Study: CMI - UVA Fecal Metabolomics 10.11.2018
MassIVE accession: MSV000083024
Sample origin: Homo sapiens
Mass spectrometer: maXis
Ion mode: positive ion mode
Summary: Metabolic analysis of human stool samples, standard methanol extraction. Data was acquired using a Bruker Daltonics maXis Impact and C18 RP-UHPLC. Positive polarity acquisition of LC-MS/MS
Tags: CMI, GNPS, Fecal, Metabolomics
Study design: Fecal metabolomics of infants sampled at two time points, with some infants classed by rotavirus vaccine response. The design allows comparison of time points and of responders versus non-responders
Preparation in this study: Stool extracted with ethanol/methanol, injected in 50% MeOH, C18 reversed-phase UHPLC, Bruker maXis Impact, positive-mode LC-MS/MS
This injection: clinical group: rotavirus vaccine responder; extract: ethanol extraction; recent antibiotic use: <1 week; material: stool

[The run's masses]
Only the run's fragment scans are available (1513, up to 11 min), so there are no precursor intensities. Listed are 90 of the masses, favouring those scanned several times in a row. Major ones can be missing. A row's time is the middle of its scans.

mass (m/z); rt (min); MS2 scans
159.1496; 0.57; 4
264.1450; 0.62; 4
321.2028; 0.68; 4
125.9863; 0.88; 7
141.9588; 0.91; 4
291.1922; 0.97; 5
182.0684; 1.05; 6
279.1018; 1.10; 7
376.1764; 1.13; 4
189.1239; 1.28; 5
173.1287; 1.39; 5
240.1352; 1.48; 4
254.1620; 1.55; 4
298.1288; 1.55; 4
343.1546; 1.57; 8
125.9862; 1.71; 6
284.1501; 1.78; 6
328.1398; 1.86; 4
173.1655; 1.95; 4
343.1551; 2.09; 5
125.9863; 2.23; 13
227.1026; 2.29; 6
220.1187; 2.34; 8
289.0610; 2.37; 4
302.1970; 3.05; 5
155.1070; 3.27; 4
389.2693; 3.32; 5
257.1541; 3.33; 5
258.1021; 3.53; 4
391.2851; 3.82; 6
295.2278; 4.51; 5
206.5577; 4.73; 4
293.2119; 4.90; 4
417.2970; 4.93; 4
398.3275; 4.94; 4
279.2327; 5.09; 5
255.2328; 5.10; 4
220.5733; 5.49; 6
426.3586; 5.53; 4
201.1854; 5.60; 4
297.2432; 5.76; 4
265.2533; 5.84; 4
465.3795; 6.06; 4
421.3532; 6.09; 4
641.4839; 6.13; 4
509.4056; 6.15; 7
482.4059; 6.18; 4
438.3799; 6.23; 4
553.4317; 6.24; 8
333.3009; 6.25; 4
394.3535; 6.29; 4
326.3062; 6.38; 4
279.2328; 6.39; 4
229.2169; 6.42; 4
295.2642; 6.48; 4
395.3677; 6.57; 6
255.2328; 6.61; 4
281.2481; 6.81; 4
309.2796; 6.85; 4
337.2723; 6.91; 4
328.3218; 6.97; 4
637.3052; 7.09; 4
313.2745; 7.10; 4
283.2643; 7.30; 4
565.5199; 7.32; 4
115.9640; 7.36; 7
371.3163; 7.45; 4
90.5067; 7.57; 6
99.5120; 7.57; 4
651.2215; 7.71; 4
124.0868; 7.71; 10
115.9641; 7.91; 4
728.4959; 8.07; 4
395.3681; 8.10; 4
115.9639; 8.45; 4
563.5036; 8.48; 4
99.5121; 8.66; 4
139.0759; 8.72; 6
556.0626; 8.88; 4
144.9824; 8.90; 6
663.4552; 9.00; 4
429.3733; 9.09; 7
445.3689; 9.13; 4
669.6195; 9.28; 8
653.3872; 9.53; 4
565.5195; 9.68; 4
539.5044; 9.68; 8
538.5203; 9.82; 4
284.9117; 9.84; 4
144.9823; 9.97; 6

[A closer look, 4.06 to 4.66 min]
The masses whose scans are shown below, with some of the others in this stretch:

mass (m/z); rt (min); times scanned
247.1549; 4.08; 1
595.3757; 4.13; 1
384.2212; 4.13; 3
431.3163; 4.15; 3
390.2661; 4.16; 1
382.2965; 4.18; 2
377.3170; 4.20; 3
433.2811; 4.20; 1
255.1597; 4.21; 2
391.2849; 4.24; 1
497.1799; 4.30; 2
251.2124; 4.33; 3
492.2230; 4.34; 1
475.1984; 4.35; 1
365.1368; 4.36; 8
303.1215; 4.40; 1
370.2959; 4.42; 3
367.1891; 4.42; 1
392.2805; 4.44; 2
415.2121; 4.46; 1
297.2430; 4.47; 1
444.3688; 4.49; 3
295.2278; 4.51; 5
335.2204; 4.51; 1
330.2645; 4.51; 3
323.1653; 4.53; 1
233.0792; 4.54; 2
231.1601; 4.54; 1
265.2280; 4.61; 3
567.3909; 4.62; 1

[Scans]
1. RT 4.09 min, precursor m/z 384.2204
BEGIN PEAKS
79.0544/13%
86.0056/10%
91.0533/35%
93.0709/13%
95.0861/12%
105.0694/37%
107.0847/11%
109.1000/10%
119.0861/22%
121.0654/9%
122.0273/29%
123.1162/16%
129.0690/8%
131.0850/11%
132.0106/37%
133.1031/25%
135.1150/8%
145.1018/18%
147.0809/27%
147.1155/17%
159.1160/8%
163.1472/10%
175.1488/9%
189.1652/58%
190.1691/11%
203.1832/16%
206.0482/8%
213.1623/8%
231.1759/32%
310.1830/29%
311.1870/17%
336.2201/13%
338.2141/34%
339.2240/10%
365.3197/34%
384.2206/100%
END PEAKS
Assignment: Best ion formula, uncertain: C20H34NO4S+.
Peaks: 384.2206: C20H34NO4S+ (precursor); 339.2240: C19H33NO2S+•; 338.2141: C19H32NO2S+ (loss of CH2O2); 310.1830: C17H28NO2S+ (loss of C3H6O2); 206.0482: C7H12NO4S+; 203.1832: C12H27S+; 175.1488: C13H19+; 159.1160: C12H15+; 147.0809: C10H11O+; 145.1018: C11H13+; 132.0106: C4H6NO2S+; 131.0850: C10H11+; 123.1162: C9H15+; 122.0273: C3H8NO2S+; 121.0654: C8H9O+; 119.0861: C9H11+; 107.0847: C8H11+; 105.0694: C8H9+; 95.0861: C7H11+; 93.0709: C7H9+; 91.0533: C7H7+; 86.0056: C3H4NS+; 79.0544: C6H7+

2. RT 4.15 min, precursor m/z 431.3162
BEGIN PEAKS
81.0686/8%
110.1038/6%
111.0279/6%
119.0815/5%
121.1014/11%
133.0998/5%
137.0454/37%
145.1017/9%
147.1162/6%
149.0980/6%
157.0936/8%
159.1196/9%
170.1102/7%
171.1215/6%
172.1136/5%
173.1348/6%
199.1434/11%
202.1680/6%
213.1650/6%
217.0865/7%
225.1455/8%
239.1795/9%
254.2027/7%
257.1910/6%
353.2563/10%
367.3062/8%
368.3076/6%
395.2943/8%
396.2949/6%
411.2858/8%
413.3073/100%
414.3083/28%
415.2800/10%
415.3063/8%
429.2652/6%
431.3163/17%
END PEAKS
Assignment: The ion is C27H43O4+.
Peaks: 431.3163: C27H43O4+ (precursor); 413.3073: C27H41O3+ (loss of H2O); 395.2943: C27H39O2+ (loss of 2 H2O); 257.1910: C18H25O+; 239.1795: C18H23+; 217.0865: C13H13O3+; 147.1162: C11H15+; 145.1017: C11H13+; 121.1014: C9H13+

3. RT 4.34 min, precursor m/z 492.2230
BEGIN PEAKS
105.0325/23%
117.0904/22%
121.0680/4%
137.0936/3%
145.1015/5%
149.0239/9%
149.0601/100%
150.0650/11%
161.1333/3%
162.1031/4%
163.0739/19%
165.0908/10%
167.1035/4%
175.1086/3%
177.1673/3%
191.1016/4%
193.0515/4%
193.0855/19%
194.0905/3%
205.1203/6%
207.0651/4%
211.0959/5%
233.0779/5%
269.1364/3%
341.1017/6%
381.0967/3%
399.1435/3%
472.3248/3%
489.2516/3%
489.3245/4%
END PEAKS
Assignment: C25H34NO9+; most likely C25H30O9 as [M+NH4]+. No structure assigned. Class: Benzene and substituted derivatives.
Peaks: 211.0959: C11H15O4+; 193.0855: C11H13O3+; 165.0908: C10H13O2+; 149.0601: C9H9O2+; 149.0239: C8H5O3+; 145.1015: C11H13+; 117.0904: C6H13O2+

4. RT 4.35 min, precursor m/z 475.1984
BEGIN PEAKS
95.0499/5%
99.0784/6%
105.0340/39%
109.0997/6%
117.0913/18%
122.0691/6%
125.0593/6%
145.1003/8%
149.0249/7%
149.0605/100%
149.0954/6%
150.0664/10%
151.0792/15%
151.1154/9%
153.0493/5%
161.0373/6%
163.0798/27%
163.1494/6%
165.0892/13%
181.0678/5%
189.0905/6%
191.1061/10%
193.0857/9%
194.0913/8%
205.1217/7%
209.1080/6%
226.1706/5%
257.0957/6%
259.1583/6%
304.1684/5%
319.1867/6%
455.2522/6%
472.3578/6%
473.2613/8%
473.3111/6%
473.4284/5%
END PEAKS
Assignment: Best ion formula, uncertain: C25H31O9+. This scan alone may not settle the call.
Candidates for C25H30O9 [M+H]+, with the chance of each: O=C(OCCOCCOCCOCCOCCOC(=O)c1ccccc1)C(=O)c1ccccc1: 28%; other: 72%
Peaks: 257.0957: C19H13O+; 205.1217: C13H17O2+; 193.0857: C11H13O3+; 191.1061: C12H15O2+; 189.0905: C12H13O2+; 149.0954: C10H13O+; 149.0605: C9H9O2+; 145.1003: C11H13+; 125.0593: C7H9O2+; 117.0913: C6H13O2+; 105.0340: C7H5O+; 95.0499: C6H7O+

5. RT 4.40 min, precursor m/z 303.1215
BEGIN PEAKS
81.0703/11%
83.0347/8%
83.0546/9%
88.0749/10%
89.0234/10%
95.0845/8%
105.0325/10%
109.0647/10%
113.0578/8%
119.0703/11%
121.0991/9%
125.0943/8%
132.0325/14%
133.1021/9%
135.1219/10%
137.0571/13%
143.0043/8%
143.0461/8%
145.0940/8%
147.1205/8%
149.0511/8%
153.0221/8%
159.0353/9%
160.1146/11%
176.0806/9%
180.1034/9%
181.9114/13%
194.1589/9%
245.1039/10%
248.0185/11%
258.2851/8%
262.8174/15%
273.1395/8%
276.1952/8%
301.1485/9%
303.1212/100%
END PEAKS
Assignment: Best ion formula, uncertain: C15H20NaO5+. This scan alone may not settle the call.

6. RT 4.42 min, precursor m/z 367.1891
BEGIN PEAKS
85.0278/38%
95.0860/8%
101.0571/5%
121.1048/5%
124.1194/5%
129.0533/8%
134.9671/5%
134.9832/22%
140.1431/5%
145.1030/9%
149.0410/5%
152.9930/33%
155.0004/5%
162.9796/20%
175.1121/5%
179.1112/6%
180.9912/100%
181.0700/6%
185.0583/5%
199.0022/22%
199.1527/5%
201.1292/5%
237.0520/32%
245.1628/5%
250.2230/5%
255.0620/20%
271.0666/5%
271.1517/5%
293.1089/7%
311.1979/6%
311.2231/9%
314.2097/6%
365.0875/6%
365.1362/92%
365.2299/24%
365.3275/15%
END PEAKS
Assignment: The ion is C16H32O7P+. This scan alone may not settle the call.

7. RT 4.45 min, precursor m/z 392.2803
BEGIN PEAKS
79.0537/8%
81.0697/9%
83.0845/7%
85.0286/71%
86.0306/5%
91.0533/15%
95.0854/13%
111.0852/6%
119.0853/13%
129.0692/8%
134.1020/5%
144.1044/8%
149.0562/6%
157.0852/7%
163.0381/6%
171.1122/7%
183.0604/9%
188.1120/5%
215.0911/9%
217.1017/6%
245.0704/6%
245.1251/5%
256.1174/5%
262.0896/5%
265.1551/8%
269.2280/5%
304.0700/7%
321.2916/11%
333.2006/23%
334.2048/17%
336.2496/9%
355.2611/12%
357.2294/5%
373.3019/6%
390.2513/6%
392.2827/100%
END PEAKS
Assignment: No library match. No confident formula. Fragments with one fitting formula: 119.0853 C9H11+, 95.0854 C7H11+, 85.0286 C4H5O2+, 81.0697 C6H9+, 79.0537 C6H7+.

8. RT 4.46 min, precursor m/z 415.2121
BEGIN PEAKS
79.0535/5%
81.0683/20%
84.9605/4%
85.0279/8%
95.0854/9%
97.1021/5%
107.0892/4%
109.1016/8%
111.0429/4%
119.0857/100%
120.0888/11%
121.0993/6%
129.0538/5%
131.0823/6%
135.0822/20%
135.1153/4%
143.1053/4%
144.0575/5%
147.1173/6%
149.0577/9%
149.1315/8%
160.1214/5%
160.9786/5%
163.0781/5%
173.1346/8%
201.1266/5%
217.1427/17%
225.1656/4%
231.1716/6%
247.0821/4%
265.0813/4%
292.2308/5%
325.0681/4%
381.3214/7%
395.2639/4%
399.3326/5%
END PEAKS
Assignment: C24H31O6+; most likely C24H30O6 as [M+H]+. No structure assigned.
Candidates for C24H30O6 [M+H]+, with the chance of each: Austinoneol, C=C1C2(C)CC3=C(C)C4(C=CC(=O)OC4(C)C)CCC3(C)C1(C(=O)OC)C(=O)C2O: 44%; CCc1ccc(C2OC3COC(c4ccc(CC)cc4)OC3C(C(O)CO)O2)cc1: 5%; Dimethyldibenzylidene sorbitol, Cc1ccc(C2OC3COC(c4ccc(C)c(C)c4)OC3C(C(O)CO)O2)cc1C: 5%; other: 46%
Peaks: 217.1427: C11H21O4+; 201.1266: C14H17O+; 147.1173: C11H15+; 129.0538: C6H9O3+; 119.0857: C9H11+; 109.1016: C8H13+; 97.1021: C7H13+; 95.0854: C7H11+; 85.0279: C4H5O2+; 79.0535: C6H7+

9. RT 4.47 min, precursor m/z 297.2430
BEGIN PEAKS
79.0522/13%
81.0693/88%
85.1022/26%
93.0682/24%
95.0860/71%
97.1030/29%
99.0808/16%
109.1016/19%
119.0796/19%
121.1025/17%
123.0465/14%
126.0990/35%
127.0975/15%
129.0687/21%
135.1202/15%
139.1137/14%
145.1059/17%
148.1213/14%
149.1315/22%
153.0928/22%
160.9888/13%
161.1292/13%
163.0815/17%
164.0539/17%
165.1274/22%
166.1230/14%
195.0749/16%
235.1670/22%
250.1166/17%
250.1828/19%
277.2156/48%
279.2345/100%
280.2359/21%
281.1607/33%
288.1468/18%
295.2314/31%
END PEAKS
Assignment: The ion is C18H33O3+. Some main peaks are unassigned, so the spectrum may be mixed.

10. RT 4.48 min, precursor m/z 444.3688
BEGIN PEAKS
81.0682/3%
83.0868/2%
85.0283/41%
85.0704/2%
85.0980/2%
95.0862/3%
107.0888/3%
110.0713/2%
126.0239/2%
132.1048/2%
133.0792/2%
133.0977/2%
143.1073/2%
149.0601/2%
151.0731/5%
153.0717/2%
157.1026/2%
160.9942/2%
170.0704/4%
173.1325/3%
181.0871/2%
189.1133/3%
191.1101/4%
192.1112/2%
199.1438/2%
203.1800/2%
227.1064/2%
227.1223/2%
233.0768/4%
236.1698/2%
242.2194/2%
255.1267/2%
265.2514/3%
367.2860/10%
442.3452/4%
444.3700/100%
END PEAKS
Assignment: The ion is C25H50NO5+. Class: Fatty Acyls.
Peaks: 444.3700: C25H50NO5+ (precursor); 367.2860: C22H39O4+; 203.1800: C15H23+; 189.1133: C9H17O4+; 181.0871: C10H13O3+; 173.1325: C13H17+; 149.0601: C9H9O2+; 143.1073: C8H15O2+; 95.0862: C7H11+; 85.0283: C4H5O2+

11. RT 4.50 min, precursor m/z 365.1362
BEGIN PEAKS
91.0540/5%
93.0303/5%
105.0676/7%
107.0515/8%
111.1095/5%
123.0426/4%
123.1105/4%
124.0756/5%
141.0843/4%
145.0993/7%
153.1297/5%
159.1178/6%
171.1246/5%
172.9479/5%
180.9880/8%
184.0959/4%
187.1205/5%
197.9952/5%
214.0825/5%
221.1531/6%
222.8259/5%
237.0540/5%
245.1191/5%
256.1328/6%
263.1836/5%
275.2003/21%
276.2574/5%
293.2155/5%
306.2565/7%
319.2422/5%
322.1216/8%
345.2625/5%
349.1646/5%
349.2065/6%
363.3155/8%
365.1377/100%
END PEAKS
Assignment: Best ion formula, uncertain: C20H22NaO5+.

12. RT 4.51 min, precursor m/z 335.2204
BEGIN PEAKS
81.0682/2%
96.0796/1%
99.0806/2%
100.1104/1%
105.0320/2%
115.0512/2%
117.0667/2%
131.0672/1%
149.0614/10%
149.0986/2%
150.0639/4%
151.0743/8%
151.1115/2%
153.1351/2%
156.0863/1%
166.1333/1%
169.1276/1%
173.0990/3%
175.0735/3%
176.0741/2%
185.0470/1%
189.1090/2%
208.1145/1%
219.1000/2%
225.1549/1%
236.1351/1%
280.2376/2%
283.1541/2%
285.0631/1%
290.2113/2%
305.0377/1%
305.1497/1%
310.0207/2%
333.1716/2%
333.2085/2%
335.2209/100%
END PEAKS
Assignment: Best ion formula, uncertain: C18H32NaO4+. This scan alone may not settle the call.

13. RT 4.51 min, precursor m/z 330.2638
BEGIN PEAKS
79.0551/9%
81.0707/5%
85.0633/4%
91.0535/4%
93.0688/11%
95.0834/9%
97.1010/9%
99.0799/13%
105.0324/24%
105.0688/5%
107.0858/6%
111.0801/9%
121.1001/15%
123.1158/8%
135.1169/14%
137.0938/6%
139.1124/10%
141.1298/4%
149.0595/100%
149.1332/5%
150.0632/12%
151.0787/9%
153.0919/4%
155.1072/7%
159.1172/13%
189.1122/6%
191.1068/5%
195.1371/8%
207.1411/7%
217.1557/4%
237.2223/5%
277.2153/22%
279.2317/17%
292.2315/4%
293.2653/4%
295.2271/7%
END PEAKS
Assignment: Best ion formula, uncertain: C18H36NO4+.
Peaks: 295.2271: C18H31O3+ (loss of H2O + NH3); 277.2153: C18H29O2+ (loss of 2 H2O + NH3); 237.2223: C16H29O+ (loss of C2H7NO3); 189.1122: C9H17O4+; 159.1172: C12H15+; 155.1072: C9H15O2+; 153.0919: C9H13O2+; 149.1332: C11H17+; 149.0595: C9H9O2+; 139.1124: C9H15O+; 135.1169: C10H15+; 111.0801: C7H11O+; 107.0858: C8H11+; 99.0799: C6H11O+; 97.1010: C7H13+; 81.0707: C6H9+; 79.0551: C6H7+

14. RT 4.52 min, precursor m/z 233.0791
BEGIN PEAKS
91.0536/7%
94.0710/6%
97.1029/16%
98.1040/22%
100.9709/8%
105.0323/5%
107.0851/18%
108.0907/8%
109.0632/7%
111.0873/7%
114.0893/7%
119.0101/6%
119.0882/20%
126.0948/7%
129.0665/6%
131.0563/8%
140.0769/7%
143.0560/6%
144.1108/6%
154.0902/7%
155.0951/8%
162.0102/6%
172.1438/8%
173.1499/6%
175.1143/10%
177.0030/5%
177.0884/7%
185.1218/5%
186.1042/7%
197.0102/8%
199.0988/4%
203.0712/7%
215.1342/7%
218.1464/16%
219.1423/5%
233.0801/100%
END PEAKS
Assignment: Best ion formula, uncertain: C11H14NaO4+. This scan alone may not settle the call.

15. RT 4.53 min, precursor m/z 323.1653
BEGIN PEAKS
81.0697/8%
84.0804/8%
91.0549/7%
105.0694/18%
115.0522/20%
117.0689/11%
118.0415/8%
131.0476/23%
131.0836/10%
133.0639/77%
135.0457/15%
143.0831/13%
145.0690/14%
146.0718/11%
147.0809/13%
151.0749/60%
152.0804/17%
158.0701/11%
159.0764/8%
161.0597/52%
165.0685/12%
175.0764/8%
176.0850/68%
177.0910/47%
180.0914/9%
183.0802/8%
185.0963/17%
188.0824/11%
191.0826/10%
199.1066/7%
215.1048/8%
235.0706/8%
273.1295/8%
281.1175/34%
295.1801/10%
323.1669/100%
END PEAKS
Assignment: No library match. No confident formula. Losses from the precursor: C3H6 to 281.1175. Fragments with one fitting formula: 159.0764 C6H11N2O3+, 105.0694 C8H9+, 91.0549 C7H7+, 84.0804 C5H10N+, 81.0697 C6H9+.

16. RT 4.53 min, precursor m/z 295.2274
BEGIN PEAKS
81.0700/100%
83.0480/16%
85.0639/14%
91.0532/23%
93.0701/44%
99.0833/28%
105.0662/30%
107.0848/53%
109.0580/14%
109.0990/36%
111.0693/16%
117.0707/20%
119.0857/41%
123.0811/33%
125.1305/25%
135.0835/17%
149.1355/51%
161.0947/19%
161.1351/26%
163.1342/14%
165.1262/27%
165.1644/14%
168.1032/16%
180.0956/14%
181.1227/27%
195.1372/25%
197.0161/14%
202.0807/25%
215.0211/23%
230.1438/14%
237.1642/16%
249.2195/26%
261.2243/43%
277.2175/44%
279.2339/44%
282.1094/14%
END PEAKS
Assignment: The ion is C18H31O3+.

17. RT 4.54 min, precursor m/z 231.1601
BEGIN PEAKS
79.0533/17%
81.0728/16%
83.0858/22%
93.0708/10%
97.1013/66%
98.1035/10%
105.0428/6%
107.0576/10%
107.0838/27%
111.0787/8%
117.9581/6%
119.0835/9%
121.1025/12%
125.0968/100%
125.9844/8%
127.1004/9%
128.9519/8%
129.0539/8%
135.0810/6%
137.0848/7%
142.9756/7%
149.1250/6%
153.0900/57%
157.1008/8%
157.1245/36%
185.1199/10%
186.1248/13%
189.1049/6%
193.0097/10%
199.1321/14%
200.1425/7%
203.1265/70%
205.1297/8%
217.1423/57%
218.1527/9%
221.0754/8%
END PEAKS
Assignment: The ion is C12H23O4+. This scan alone may not settle the call.

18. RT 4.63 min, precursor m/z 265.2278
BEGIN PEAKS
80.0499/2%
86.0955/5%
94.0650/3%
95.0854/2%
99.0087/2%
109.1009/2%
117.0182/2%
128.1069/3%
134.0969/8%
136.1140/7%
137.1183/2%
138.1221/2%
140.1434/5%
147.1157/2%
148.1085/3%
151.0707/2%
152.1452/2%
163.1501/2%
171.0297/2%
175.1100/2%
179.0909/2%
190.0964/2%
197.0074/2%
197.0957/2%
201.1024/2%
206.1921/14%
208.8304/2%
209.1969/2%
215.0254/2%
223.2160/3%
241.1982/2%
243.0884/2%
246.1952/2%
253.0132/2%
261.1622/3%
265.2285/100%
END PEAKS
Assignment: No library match. No confident formula. Losses from the precursor: C2H2O to 223.2160. Fragments with one fitting formula: 140.1434 C9H18N+, 134.0969 C9H12N+, 128.1069 C7H14NO+, 109.1009 C8H13+, 95.0854 C7H11+, 94.0650 C6H8N+, 80.0499 C5H6N+.

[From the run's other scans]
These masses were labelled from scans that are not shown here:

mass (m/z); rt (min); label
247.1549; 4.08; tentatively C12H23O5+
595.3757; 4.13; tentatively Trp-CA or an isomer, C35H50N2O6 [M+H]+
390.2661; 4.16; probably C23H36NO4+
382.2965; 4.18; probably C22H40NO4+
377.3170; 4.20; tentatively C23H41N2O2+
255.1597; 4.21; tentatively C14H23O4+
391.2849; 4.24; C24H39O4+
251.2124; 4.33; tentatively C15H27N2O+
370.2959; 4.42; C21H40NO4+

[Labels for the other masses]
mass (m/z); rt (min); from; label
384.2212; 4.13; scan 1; tentatively C20H34NO4S+
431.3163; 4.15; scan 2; C27H43O4+
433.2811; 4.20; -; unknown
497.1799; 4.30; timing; probably [M+Na]+ of the molecule that gives 492.2230 (C25H30O9)
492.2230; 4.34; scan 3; probably C25H30O9 [M+NH4]+
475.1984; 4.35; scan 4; tentatively C25H31O9+
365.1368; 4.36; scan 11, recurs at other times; tentatively C20H22NaO5+ (perhaps background, or a peak's tail)
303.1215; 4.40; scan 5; tentatively C15H20NaO5+
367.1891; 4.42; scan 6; probably C16H32O7P+
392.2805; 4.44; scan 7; unknown
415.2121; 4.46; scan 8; probably C24H30O6 [M+H]+
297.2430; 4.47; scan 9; probably C18H33O3+ (the spectrum may be mixed)
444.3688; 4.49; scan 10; C25H50NO5+
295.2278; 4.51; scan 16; probably C18H31O3+
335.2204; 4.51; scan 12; tentatively C18H32NaO4+
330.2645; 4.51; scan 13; tentatively C18H36NO4+
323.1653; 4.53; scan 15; unknown
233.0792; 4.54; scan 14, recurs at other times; tentatively C11H14NaO4+ (perhaps background, or a peak's tail)
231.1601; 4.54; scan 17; probably C12H23O4+
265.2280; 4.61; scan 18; unknown
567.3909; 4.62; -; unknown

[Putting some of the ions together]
- At 4.34 min, 2 masses probably come from one molecule, C25H30O9: 492.2230 [M+NH4]+ and 497.1799 [M+Na]+.